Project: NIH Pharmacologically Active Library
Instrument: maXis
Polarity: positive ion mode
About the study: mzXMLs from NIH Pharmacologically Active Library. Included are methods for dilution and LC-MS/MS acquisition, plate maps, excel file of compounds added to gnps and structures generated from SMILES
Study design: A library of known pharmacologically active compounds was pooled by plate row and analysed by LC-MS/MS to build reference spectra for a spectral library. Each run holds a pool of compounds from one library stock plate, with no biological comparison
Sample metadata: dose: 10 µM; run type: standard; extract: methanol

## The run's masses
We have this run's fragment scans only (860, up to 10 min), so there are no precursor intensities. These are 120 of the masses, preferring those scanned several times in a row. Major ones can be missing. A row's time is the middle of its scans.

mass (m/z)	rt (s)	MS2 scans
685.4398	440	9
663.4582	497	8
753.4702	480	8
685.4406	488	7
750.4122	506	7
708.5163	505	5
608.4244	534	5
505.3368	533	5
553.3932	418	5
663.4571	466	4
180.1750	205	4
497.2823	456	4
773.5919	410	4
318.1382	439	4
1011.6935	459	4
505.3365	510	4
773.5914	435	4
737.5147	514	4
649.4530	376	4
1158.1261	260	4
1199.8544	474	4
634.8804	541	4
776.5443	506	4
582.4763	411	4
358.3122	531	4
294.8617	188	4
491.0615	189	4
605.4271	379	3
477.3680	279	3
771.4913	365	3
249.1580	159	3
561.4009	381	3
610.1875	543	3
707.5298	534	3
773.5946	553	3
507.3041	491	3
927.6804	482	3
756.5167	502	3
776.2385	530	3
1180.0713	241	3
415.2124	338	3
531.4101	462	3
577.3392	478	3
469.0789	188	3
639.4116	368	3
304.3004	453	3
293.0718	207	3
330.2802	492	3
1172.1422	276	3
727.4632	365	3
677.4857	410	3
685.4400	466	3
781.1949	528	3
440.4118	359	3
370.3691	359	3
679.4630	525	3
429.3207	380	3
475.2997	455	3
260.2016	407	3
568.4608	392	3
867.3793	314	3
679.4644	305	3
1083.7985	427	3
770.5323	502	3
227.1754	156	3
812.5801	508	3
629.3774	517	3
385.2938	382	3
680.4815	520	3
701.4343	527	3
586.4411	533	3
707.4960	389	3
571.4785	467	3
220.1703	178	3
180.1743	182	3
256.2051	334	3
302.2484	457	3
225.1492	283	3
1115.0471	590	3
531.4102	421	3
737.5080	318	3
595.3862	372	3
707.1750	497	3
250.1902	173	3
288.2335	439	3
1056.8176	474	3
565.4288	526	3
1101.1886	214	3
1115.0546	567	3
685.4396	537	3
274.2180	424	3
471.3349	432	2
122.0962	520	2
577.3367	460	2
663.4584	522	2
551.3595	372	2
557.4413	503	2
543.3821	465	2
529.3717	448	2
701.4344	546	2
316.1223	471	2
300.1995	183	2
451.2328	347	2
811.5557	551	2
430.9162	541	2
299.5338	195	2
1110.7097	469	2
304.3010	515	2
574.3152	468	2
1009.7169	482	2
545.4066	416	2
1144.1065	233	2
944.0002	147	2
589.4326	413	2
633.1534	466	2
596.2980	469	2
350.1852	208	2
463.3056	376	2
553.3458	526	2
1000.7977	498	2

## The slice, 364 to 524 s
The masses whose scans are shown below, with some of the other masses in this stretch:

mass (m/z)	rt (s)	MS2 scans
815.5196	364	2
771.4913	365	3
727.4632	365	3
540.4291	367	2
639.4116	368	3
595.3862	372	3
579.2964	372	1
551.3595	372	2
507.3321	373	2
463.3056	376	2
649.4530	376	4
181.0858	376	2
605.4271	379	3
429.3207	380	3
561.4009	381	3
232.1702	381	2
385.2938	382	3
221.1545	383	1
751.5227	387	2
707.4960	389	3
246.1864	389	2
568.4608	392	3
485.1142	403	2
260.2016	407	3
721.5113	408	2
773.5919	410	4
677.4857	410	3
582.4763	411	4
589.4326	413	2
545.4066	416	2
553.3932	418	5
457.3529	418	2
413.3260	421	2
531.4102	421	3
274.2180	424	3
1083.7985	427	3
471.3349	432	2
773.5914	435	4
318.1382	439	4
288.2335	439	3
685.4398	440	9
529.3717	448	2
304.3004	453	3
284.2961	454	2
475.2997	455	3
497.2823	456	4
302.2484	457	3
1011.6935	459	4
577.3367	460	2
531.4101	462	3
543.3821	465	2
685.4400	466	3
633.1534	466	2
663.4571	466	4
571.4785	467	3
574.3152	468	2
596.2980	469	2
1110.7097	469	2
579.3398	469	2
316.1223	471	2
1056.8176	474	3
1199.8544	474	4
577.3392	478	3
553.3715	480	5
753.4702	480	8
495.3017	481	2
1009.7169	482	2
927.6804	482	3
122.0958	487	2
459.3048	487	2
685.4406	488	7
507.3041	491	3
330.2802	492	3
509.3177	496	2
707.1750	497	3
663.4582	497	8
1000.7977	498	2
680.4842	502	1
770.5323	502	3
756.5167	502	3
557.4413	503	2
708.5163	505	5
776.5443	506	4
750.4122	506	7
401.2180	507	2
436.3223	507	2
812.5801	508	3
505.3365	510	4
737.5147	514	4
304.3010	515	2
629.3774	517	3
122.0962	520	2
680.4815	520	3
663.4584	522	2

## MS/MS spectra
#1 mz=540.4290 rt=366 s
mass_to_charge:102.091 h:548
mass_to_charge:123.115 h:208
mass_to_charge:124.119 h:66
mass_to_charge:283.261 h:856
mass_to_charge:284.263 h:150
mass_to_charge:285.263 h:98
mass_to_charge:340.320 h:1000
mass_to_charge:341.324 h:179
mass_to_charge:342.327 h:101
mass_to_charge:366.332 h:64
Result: Likely formula C31H57NO6 ([M+H]+, ion C31H58NO6+). Estimated probability 0.78. Likely class: Fatty Acyls.
Peak formulas, by exact mass:
  102.091 = C5H12NO+
  123.115 = C9H15+
  283.261 = C18H35O2+
  340.320 = C21H42NO2+
  366.332 = C23H44NO2+
Chance of each structure for C31H57NO6 [M+H]+:
  23% CCCCCCCCCCCCCCCC(=O)OCCN1C(C)(C)CC(OC(=O)CCC(=O)O)CC1(C)C (in silico)
  77% something else

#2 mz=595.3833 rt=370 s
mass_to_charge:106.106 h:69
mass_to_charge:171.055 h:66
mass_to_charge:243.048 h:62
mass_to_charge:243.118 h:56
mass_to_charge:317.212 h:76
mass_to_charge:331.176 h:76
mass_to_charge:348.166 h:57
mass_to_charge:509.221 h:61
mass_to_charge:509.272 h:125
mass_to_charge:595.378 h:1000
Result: Tentative composition C33H55O9+. A better scan would help confirm this.

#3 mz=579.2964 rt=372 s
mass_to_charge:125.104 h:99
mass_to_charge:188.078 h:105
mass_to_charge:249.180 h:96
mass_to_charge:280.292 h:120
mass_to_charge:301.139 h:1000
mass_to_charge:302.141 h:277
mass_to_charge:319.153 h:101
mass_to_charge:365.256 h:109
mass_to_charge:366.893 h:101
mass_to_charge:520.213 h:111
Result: Tentative composition C32H44NaO8+. A better scan would help confirm this. Estimated probability 0.85.
Peak formulas, by exact mass:
  249.180 = C14H26NaO2+
  365.256 = C18H37O7+

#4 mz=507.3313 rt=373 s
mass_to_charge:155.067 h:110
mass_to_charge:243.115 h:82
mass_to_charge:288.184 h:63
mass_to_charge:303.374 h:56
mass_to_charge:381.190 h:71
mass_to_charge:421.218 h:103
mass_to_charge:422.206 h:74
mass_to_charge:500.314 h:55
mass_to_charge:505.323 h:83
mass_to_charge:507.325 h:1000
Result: Tentative composition C29H47O7+. A better scan would help confirm this.

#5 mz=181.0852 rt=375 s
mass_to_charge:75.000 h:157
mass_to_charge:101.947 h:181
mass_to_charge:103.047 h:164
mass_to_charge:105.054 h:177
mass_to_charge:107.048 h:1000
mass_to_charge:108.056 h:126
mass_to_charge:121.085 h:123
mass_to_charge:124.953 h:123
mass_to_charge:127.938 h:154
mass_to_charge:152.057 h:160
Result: Tentative composition C10H13O3+. Estimated probability 0.64.
Peak formulas, by exact mass:
  105.054 = C4H9O3+ (C6H4 lost)
  107.048 = C7H7O+ (C3H6O2 lost)

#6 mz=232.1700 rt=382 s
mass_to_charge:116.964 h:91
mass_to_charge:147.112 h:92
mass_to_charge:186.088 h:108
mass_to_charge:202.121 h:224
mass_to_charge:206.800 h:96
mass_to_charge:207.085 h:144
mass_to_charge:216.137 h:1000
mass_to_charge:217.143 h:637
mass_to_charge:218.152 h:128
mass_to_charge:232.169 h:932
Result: Tentative composition C15H22NO+. Estimated probability 0.87.
Peak formulas, by exact mass:
  202.121 = C13H16NO+ (C2H6 lost)
  216.137 = C14H18NO+ (CH4 lost)
  218.152 = C14H20NO+ (CH2 lost)
  232.169 = C15H22NO+ precursor

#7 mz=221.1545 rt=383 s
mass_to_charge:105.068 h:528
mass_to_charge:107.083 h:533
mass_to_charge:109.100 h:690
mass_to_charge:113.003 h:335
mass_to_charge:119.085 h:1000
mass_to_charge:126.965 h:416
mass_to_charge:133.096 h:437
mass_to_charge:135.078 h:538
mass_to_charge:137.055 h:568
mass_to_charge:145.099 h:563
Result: Tentative composition C14H21O2+. Some main peaks are unassigned, so the spectrum may be mixed.

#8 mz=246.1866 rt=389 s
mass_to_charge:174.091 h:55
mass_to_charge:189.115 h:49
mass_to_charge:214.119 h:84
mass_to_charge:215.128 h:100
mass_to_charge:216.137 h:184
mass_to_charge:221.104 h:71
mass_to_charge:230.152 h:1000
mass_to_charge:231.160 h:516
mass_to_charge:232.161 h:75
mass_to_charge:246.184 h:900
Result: Likely formula C16H23NO ([M+H]+, ion C16H24NO+). Estimated probability 0.92.
Peak formulas, by exact mass:
  174.091 = C11H12NO+ (C5H12 lost)
  216.137 = C14H18NO+ (C2H6 lost)
  230.152 = C15H20NO+ (CH4 lost)
  246.184 = C16H24NO+ precursor
Chance of each structure for C16H23NO [M+H]+:
  33% 5,7-ditert-butyl-2-methyl-1,3-benzoxazole, Cc1nc2cc(C(C)(C)C)cc(C(C)(C)C)c2o1
  4% 6,8-ditert-butyl-2H-pyrano[2,3-c]pyridine, CC(C)(C)c1cc2c(c(C(C)(C)C)n1)OCC=C2
  63% something else

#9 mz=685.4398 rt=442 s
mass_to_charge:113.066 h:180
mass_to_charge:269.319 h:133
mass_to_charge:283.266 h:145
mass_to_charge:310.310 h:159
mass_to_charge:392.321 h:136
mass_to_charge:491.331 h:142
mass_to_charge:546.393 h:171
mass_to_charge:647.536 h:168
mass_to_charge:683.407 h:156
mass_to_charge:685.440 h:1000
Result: Tentative composition C42H63NaO4P+. Another ion of the same compound would help confirm this.

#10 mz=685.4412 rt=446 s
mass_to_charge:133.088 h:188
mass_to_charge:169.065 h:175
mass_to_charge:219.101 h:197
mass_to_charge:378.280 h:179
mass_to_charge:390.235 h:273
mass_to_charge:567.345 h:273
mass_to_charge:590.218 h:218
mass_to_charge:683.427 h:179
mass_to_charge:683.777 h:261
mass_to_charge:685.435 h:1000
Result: Tentative composition C42H63NaO4P+. Another ion of the same compound would help confirm this.

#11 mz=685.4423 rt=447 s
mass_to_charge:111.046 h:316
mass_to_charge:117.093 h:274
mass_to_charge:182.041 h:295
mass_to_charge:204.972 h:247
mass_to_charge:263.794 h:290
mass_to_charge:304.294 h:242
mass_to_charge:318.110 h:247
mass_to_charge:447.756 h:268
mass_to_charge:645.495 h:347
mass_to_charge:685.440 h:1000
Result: Tentative composition C42H63NaO4P+. Another ion of the same compound would help confirm this.

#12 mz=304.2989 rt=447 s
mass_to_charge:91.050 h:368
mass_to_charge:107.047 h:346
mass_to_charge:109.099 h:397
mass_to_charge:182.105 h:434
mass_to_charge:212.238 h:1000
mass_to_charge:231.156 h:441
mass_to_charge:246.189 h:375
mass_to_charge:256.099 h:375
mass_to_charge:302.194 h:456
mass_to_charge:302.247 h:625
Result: [M]+ of C21H38N: Benzododecinium, CCCCCCCCCCCC[N+](C)(C)Cc1ccccc1, or an isomer much like it. Some main peaks are unassigned, so the spectrum may be mixed.

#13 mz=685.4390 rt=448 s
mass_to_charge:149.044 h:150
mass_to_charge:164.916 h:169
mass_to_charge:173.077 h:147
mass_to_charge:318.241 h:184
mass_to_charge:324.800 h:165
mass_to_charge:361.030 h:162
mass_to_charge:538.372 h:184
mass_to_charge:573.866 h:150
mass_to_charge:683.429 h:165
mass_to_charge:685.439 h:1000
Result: Composition C42H63NaO4P+; not identified further. Another ion of the same compound would help confirm this. Some main peaks are unassigned, so the spectrum may be mixed.

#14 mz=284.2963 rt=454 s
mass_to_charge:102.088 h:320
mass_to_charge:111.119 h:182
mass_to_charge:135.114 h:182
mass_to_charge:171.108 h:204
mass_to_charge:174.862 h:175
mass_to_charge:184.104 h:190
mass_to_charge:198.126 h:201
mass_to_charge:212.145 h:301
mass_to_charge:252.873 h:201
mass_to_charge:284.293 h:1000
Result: Tentative composition C18H38NO+. A better scan would help confirm this. Some main peaks are unassigned, so the spectrum may be mixed.

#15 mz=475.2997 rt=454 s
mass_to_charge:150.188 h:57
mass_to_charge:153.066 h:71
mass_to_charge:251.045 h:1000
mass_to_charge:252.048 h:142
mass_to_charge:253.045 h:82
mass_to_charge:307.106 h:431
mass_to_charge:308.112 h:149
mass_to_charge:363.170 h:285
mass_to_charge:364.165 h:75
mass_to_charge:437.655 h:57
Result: Tentatively bis(2,4-ditert-butylphenyl) hydrogen phosphate, CC(C)(C)c1ccc(OP(=O)(O)Oc2ccc(C(C)(C)C)cc2C(C)(C)C)c(C(C)(C)C)c1 (C28H43O4P, [M+H]+). A better scan would help confirm this. Estimated probability 0.62.
Peak formulas, by exact mass:
  153.066 = C5H14O3P+
  251.045 = C12H12O4P+
  307.106 = C16H20O4P+
  363.170 = C20H28O4P+
Chance of each structure for C28H43O4P [M+H]+:
  62% bis(2,4-ditert-butylphenyl) hydrogen phosphate, CC(C)(C)c1ccc(OP(=O)(O)Oc2ccc(C(C)(C)C)cc2C(C)(C)C)c(C(C)(C)C)c1
  38% something else

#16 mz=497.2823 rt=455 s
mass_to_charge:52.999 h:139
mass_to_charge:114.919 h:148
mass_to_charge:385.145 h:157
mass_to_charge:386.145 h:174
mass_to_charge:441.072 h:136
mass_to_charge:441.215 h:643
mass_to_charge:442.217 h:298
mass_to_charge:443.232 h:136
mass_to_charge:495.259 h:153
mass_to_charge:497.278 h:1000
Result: Elutes with scan 15, and together they fit one molecule, C28H43O4P, as [M+H]+ there and [M+Na]+ here. So this ion is probably C28H43NaO4P+.

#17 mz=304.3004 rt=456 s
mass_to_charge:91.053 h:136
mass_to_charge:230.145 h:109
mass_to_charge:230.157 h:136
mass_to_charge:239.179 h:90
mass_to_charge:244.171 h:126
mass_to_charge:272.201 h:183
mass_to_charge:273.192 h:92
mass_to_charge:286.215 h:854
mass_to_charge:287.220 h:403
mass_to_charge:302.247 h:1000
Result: Tentative composition C21H38N+. A better scan would help confirm this. Some main peaks are unassigned, so the spectrum may be mixed.

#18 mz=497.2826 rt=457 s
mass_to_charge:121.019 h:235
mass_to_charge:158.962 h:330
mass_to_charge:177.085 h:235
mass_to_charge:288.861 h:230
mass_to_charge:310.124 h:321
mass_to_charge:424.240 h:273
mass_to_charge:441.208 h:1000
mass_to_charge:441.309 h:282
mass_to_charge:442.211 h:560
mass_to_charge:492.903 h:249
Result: Appears at about the same time as scan 15, and together they fit one molecule, C28H43O4P, as [M+H]+ there and [M+Na]+ here. So this ion is probably C28H43NaO4P+.

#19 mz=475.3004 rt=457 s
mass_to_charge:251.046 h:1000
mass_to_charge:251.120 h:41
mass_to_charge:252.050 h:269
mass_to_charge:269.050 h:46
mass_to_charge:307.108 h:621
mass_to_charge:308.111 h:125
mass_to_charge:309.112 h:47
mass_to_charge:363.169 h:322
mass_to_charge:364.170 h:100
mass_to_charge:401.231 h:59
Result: Likely formula C28H43O4P ([M+H]+, ion C28H44O4P+). Estimated probability 0.85.
Peak formulas, by exact mass:
  307.108 = C16H20O4P+
  363.169 = C20H28O4P+

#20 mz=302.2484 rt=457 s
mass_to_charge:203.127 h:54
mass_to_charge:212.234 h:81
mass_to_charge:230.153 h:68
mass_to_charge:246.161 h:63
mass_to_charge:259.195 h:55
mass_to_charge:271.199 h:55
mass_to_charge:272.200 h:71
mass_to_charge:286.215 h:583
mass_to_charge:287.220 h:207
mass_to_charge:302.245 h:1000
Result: Tentative composition C20H32NO+. Estimated probability 0.58.
Peak formulas, by exact mass:
  230.153 = C15H20NO+ (C5H12 lost)
  272.200 = C18H26NO+ (C2H6 lost)
  286.215 = C19H28NO+ (CH4 lost)
  302.245 = C20H32NO+ precursor

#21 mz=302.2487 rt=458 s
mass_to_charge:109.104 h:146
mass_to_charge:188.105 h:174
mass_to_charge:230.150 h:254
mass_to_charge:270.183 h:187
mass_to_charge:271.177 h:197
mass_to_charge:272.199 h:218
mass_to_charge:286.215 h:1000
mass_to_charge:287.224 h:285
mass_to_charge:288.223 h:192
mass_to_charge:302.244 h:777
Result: Tentative composition C20H32NO+.

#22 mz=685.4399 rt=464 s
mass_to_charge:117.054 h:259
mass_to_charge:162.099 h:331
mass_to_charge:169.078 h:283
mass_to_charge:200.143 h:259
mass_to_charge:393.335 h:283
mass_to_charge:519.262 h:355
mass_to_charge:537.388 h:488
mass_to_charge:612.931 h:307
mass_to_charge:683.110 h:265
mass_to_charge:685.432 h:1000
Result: Tentative composition C42H63NaO4P+. Another ion of the same compound would help confirm this.

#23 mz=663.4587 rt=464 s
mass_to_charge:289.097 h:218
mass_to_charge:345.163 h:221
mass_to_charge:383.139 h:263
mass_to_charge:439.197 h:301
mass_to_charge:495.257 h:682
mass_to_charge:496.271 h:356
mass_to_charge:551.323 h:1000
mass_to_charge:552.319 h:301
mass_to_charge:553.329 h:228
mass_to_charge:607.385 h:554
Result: Likely formula C42H63O4P ([M+H]+, ion C42H64O4P+).

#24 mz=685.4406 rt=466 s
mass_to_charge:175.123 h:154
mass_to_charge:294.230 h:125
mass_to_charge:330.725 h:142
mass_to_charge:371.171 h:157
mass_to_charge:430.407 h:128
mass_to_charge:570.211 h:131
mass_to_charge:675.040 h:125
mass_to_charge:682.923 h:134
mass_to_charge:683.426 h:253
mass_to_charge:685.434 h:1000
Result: Appears at about the same time as scan 23, and together they fit one molecule, C42H63O4P, as [M+H]+ there and [M+Na]+ here. That would make the ion C42H63NaO4P+.

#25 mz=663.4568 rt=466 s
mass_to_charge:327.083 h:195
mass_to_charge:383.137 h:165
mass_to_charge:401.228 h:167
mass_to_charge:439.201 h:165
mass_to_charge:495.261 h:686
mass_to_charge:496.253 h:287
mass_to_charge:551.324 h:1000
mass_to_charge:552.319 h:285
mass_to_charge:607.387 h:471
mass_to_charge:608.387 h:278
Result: [M+H]+ of C42H63O4P; a weak lead is Tris(2,4-di-tert-butylphenyl)phosphate, CC(C)(C)c1ccc(OP(=O)(Oc2ccc(C(C)(C)C)cc2C(C)(C)C)Oc2ccc(C(C)(C)C)cc2C(C)(C)C)c(C(C)(C)C)c1 or something close to it. Estimated probability 0.58.
Peak formulas, by exact mass:
  383.137 = C22H24O4P+
  439.201 = C26H32O4P+
  495.261 = C30H40O4P+
  551.324 = C34H48O4P+
  607.387 = C38H56O4P+ (C4H8 lost)
Chance of each structure for C42H63O4P [M+H]+:
  43% Tris(2,4-di-tert-butylphenyl)phosphate, CC(C)(C)c1ccc(OP(=O)(Oc2ccc(C(C)(C)C)cc2C(C)(C)C)Oc2ccc(C(C)(C)C)cc2C(C)(C)C)c(C(C)(C)C)c1
  4% tris(2,5-ditert-butylphenyl) phosphate, CC(C)(C)c1ccc(C(C)(C)C)c(OP(=O)(Oc2cc(C(C)(C)C)ccc2C(C)(C)C)Oc2cc(C(C)(C)C)ccc2C(C)(C)C)c1
  3% CC(C)(C)c1cc(OP(=O)(Oc2ccc(C(C)(C)C)cc2C(C)(C)C)Oc2ccc(C(C)(C)C)cc2C(C)(C)C)cc(C(C)(C)C)c1
  3% tris(2,6-ditert-butylphenyl) phosphate, CC(C)(C)c1cccc(C(C)(C)C)c1OP(=O)(Oc1c(C(C)(C)C)cccc1C(C)(C)C)Oc1c(C(C)(C)C)cccc1C(C)(C)C
  47% something else

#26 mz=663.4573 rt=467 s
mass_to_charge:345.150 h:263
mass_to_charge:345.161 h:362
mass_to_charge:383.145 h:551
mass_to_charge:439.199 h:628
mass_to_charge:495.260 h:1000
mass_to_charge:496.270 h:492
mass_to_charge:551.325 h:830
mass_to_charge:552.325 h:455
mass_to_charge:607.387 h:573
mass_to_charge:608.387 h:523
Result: Tentatively Tris(2,4-di-tert-butylphenyl)phosphate, CC(C)(C)c1ccc(OP(=O)(Oc2ccc(C(C)(C)C)cc2C(C)(C)C)Oc2ccc(C(C)(C)C)cc2C(C)(C)C)c(C(C)(C)C)c1 (C42H63O4P, [M+H]+).

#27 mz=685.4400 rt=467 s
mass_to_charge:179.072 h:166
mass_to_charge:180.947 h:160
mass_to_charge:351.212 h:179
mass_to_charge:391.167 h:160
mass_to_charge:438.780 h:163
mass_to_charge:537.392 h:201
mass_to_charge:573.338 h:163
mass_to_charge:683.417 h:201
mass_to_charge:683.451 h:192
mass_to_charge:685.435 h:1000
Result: Appears at about the same time as scan 25, and the two masses fit one molecule, C42H63O4P, as [M+H]+ there and [M+Na]+ here. That would make the ion C42H63NaO4P+.

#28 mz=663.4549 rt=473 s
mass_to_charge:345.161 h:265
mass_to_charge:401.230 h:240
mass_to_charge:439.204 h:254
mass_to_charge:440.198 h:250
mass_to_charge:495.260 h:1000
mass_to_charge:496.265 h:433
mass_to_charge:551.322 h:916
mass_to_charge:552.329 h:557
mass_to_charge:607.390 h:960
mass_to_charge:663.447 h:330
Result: Composition C42H64O4P+; not identified further. Estimated probability 0.98.
Peak formulas, by exact mass:
  439.204 = C26H32O4P+
  495.260 = C30H40O4P+
  551.322 = C34H48O4P+
  607.390 = C38H56O4P+ (C4H8 lost)
  663.447 = C42H64O4P+ precursor
Chance of each structure for C42H63O4P [M+H]+:
  31% Tris(2,4-di-tert-butylphenyl)phosphate, CC(C)(C)c1ccc(OP(=O)(Oc2ccc(C(C)(C)C)cc2C(C)(C)C)Oc2ccc(C(C)(C)C)cc2C(C)(C)C)c(C(C)(C)C)c1
  69% something else

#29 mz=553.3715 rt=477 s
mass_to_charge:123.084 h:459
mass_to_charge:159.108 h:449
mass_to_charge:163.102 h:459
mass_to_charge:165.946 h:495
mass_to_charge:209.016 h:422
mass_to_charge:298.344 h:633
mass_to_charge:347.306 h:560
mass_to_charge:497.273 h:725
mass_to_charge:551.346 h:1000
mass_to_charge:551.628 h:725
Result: Tentative composition C30H58KO4S+. Another ion of the same compound would help confirm this. Some main peaks are unassigned, so the spectrum may be mixed.

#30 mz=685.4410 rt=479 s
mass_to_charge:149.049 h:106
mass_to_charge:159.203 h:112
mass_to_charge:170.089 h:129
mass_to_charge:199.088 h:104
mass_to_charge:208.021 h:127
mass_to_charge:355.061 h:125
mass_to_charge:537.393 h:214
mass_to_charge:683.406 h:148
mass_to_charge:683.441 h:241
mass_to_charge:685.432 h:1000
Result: Tentative composition C42H63NaO4P+. Another ion of the same compound would help confirm this.

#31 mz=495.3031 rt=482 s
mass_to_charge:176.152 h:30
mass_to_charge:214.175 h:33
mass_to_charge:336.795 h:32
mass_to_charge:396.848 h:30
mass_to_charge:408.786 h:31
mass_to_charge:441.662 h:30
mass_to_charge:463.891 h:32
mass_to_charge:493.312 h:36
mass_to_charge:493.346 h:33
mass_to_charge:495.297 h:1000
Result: Composition C29H45NaO3P+; not identified further. Another ion of the same compound would help confirm this.

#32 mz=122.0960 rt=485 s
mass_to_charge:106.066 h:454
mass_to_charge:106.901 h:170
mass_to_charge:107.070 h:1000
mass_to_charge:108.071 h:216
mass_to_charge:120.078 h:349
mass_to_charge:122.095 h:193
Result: Composition C8H12N+; not identified further. A better scan would help confirm this. Some main peaks are unassigned, so the spectrum may be mixed.

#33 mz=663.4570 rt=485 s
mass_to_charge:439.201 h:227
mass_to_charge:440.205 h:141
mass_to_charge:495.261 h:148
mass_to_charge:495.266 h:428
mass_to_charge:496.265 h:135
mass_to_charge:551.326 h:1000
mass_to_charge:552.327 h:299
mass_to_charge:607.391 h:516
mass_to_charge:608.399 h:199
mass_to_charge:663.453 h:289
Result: Composition C42H64O4P+; not identified further. Estimated probability 0.97.
Peak formulas, by exact mass:
  439.201 = C26H32O4P+
  495.261 = C30H40O4P+
  495.266 = C30H40O4P+
  551.326 = C34H48O4P+
  607.391 = C38H56O4P+ (C4H8 lost)
Chance of each structure for C42H63O4P [M+H]+:
  43% Tris(2,4-di-tert-butylphenyl)phosphate, CC(C)(C)c1ccc(OP(=O)(Oc2ccc(C(C)(C)C)cc2C(C)(C)C)Oc2ccc(C(C)(C)C)cc2C(C)(C)C)c(C(C)(C)C)c1
  4% tris(2,6-ditert-butylphenyl) phosphate, CC(C)(C)c1cccc(C(C)(C)C)c1OP(=O)(Oc1c(C(C)(C)C)cccc1C(C)(C)C)Oc1c(C(C)(C)C)cccc1C(C)(C)C
  53% something else

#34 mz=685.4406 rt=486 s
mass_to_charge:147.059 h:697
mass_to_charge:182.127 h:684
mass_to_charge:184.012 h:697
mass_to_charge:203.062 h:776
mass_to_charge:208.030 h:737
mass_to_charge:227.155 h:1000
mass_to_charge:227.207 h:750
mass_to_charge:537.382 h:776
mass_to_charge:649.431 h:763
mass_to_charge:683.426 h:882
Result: Tentative composition C42H63NaO4P+. Another ion of the same compound would help confirm this.

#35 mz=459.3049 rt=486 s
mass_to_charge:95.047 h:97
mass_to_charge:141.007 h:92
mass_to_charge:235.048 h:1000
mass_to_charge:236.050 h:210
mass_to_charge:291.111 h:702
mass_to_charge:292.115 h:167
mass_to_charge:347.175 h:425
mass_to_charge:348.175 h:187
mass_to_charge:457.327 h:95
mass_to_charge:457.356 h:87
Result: Likely formula C28H43O3P ([M+H]+, ion C28H44O3P+). Estimated probability 0.79. Likely class: Benzene and substituted derivatives. A better scan would help confirm this.
Peak formulas, by exact mass:
  235.048 = C12H12O3P+
  291.111 = C16H20O3P+
  347.175 = C20H28O3P+
Chance of each structure for C28H43O3P [M+H]+:
  40% bis(2,4-ditert-butylphenyl) hydrogen phosphite, CC(C)(C)c1ccc(OP(O)Oc2ccc(C(C)(C)C)cc2C(C)(C)C)c(C(C)(C)C)c1
  3% bis(3,5-ditert-butylphenyl) hydrogen phosphite, CC(C)(C)c1cc(OP(O)Oc2cc(C(C)(C)C)cc(C(C)(C)C)c2)cc(C(C)(C)C)c1
  3% bis(3,4-ditert-butylphenyl) hydrogen phosphite, CC(C)(C)c1ccc(OP(O)Oc2ccc(C(C)(C)C)c(C(C)(C)C)c2)cc1C(C)(C)C
  54% something else

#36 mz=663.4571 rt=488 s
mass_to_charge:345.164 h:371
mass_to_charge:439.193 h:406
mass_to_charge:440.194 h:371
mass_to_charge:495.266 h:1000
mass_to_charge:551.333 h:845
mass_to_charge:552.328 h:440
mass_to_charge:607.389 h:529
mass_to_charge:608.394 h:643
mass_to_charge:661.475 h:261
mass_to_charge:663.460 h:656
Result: Tentatively Tris(2,4-di-tert-butylphenyl)phosphate, CC(C)(C)c1ccc(OP(=O)(Oc2ccc(C(C)(C)C)cc2C(C)(C)C)Oc2ccc(C(C)(C)C)cc2C(C)(C)C)c(C(C)(C)C)c1 (C42H63O4P, [M+H]+).

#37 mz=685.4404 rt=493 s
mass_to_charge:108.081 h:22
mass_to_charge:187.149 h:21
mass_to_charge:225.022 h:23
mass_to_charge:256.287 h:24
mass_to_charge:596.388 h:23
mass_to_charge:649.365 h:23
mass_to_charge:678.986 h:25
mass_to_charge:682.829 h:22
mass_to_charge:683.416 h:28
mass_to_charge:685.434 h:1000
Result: Composition C42H63NaO4P+; not identified further. Another ion of the same compound would help confirm this.

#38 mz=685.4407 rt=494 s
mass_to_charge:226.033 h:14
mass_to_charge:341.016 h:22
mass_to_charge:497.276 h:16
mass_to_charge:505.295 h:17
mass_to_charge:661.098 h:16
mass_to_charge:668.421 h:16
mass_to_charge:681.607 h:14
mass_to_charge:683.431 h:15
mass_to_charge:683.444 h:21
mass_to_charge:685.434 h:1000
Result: Tentative composition C42H63NaO4P+. Another ion of the same compound would help confirm this.

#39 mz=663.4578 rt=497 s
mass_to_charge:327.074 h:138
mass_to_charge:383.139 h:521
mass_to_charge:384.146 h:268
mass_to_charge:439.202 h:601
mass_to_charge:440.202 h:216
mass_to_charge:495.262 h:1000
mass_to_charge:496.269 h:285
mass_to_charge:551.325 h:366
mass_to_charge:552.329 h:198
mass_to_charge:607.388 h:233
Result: [M+H]+ of C42H63O4P, probably Tris(2,4-di-tert-butylphenyl)phosphate, CC(C)(C)c1ccc(OP(=O)(Oc2ccc(C(C)(C)C)cc2C(C)(C)C)Oc2ccc(C(C)(C)C)cc2C(C)(C)C)c(C(C)(C)C)c1. Estimated probability 0.80. Likely class: Organic phosphoric acids and derivatives.
Peak formulas, by exact mass:
  327.074 = C18H16O4P+
  383.139 = C22H24O4P+
  439.202 = C26H32O4P+
  495.262 = C30H40O4P+
  551.325 = C34H48O4P+
  607.388 = C38H56O4P+ (C4H8 lost)
Chance of each structure for C42H63O4P [M+H]+:
  80% Tris(2,4-di-tert-butylphenyl)phosphate, CC(C)(C)c1ccc(OP(=O)(Oc2ccc(C(C)(C)C)cc2C(C)(C)C)Oc2ccc(C(C)(C)C)cc2C(C)(C)C)c(C(C)(C)C)c1
  20% something else

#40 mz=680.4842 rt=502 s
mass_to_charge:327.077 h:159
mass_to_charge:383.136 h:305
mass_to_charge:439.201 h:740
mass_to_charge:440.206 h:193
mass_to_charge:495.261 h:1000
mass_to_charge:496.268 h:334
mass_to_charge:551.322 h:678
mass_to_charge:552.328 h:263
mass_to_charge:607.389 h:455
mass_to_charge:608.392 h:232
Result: Comes out with scan 39, and together they fit one molecule, C42H63O4P, as [M+H]+ there and [M+NH4]+ here. So this ion is probably C42H67NO4P+.
Peak formulas, by exact mass:
  383.136 = C22H24O4P+
  439.201 = C26H32O4P+
  495.261 = C30H40O4P+
  551.322 = C34H48O4P+
  607.389 = C38H56O4P+ (C4H11N lost)

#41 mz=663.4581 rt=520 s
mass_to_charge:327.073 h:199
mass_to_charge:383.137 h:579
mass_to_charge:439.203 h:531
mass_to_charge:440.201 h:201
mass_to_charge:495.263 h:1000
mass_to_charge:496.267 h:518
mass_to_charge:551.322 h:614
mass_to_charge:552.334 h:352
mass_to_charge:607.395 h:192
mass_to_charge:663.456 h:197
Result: Composition C42H64O4P+; not identified further. Estimated probability 0.93.
Peak formulas, by exact mass:
  383.137 = C22H24O4P+
  439.203 = C26H32O4P+
  495.263 = C30H40O4P+
  551.322 = C34H48O4P+
  607.395 = C38H56O4P+ (C4H8 lost)
  663.456 = C42H64O4P+ precursor
Chance of each structure for C42H63O4P [M+H]+:
  34% Tris(2,4-di-tert-butylphenyl)phosphate, CC(C)(C)c1ccc(OP(=O)(Oc2ccc(C(C)(C)C)cc2C(C)(C)C)Oc2ccc(C(C)(C)C)cc2C(C)(C)C)c(C(C)(C)C)c1
  5% tris(2,6-ditert-butylphenyl) phosphate, CC(C)(C)c1cccc(C(C)(C)C)c1OP(=O)(Oc1c(C(C)(C)C)cccc1C(C)(C)C)Oc1c(C(C)(C)C)cccc1C(C)(C)C
  3% tris(2,5-ditert-butylphenyl) phosphate, CC(C)(C)c1ccc(C(C)(C)C)c(OP(=O)(Oc2cc(C(C)(C)C)ccc2C(C)(C)C)Oc2cc(C(C)(C)C)ccc2C(C)(C)C)c1
  58% something else

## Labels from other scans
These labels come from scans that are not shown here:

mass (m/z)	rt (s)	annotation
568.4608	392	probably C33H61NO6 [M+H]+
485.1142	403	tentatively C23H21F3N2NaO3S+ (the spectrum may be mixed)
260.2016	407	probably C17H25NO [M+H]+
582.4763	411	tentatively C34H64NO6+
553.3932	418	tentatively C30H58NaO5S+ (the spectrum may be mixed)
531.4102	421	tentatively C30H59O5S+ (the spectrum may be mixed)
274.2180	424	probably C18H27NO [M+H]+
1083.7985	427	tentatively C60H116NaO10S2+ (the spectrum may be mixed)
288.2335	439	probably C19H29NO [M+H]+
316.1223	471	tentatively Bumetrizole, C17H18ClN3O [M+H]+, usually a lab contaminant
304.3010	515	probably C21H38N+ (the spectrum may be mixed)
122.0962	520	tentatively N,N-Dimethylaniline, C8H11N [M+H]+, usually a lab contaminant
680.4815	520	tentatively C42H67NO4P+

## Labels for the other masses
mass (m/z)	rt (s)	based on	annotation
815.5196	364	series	likely an ethoxylated polymer, one of a series with steps of C2H4O
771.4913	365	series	likely an ethoxylated polymer, one of a series with steps of C2H4O
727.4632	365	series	likely an ethoxylated polymer, one of a series with steps of C2H4O
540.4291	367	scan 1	probably C31H57NO6 [M+H]+
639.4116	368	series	likely an ethoxylated polymer, one of a series with steps of C2H4O
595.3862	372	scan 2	tentatively C33H55O9+, in a PEG-type series, so probably a contaminant
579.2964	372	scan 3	tentatively C32H44NaO8+
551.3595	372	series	likely an ethoxylated polymer, one of a series with steps of C2H4O
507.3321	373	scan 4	tentatively C29H47O7+, in a PEG-type series, so probably a contaminant
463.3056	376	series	likely an ethoxylated polymer, one of a series with steps of C2H4O
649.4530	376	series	likely an ethoxylated polymer, one of a series with steps of C2H4O
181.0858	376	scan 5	tentatively C10H13O3+
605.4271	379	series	likely an ethoxylated polymer, one of a series with steps of C2H4O
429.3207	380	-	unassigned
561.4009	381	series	likely an ethoxylated polymer, one of a series with steps of C2H4O
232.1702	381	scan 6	tentatively C15H22NO+
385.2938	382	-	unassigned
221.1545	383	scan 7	tentatively C14H21O2+ (the spectrum may be mixed)
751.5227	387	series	likely an ethoxylated polymer, one of a series with steps of C2H4O
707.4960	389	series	likely an ethoxylated polymer, one of a series with steps of C2H4O
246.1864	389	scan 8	probably C16H23NO [M+H]+
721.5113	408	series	likely an ethoxylated polymer, one of a series with steps of C2H4O
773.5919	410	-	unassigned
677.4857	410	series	likely an ethoxylated polymer, one of a series with steps of C2H4O
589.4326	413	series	likely an ethoxylated polymer, one of a series with steps of C2H4O
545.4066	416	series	likely an ethoxylated polymer, one of a series with steps of C2H4O
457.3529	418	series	likely an ethoxylated polymer, one of a series with steps of C2H4O
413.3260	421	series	likely an ethoxylated polymer, one of a series with steps of C2H4O
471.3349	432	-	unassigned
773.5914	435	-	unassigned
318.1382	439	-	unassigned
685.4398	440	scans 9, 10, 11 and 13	tentatively C42H63NaO4P+
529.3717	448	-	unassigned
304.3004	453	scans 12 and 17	likely Benzododecinium or an isomer, C21H38N [M]+ (the spectrum may be mixed), usually a lab contaminant
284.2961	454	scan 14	tentatively C18H38NO+ (the spectrum may be mixed)
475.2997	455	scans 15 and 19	tentatively bis(2,4-ditert-butylphenyl) hydrogen phosphate, C28H43O4P [M+H]+, usually a lab contaminant
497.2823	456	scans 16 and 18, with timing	probably [M+Na]+ of the molecule that gives 475.2997 (C28H43O4P), usually a lab contaminant
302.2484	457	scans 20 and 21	tentatively C20H32NO+
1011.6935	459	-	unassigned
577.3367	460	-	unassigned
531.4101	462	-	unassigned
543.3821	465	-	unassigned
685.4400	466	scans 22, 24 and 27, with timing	probably [M+Na]+ of the molecule that gives 663.4571 (tentatively Tris(2,4-di-tert-butylphenyl)phosphate or an isomer), usually a lab contaminant
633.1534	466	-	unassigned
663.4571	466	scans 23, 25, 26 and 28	tentatively Tris(2,4-di-tert-butylphenyl)phosphate or an isomer, C42H63O4P [M+H]+, usually a lab contaminant
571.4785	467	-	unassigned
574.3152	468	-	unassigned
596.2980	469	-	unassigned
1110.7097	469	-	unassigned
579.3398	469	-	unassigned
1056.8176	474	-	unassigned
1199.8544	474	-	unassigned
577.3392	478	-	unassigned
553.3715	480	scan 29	tentatively C30H58KO4S+ (the spectrum may be mixed)
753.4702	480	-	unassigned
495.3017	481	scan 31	probably C29H45NaO3P+
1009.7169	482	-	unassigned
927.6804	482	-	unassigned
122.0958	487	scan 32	probably C8H12N+ (the spectrum may be mixed)
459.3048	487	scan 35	probably C28H43O3P [M+H]+
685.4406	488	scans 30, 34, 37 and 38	tentatively C42H63NaO4P+
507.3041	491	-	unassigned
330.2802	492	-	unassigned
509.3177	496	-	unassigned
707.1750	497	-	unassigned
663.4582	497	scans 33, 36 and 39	likely Tris(2,4-di-tert-butylphenyl)phosphate, C42H63O4P [M+H]+, usually a lab contaminant
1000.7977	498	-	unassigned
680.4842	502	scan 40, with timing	probably [M+NH4]+ of the molecule that gives 663.4582 (likely Tris(2,4-di-tert-butylphenyl)phosphate), usually a lab contaminant
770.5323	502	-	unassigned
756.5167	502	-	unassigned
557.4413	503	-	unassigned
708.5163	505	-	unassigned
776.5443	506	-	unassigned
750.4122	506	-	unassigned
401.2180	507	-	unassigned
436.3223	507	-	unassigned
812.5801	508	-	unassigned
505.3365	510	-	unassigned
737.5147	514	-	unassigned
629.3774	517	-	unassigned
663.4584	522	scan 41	C42H64O4P+

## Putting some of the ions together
- At 455 s, 2 masses probably come from one molecule, tentatively bis(2,4-ditert-butylphenyl) hydrogen phosphate (C28H43O4P), usually a lab contaminant: 475.2997 [M+H]+ and 497.2823 [M+Na]+.
- At 466 s, 2 masses probably come from one molecule, tentatively Tris(2,4-di-tert-butylphenyl)phosphate or an isomer (C42H63O4P), usually a lab contaminant: 663.4571 [M+H]+ and 685.4400 [M+Na]+.
- At 497 s, 2 masses probably come from one molecule, likely Tris(2,4-di-tert-butylphenyl)phosphate (C42H63O4P), usually a lab contaminant: 663.4582 [M+H]+ and 680.4842 [M+NH4]+.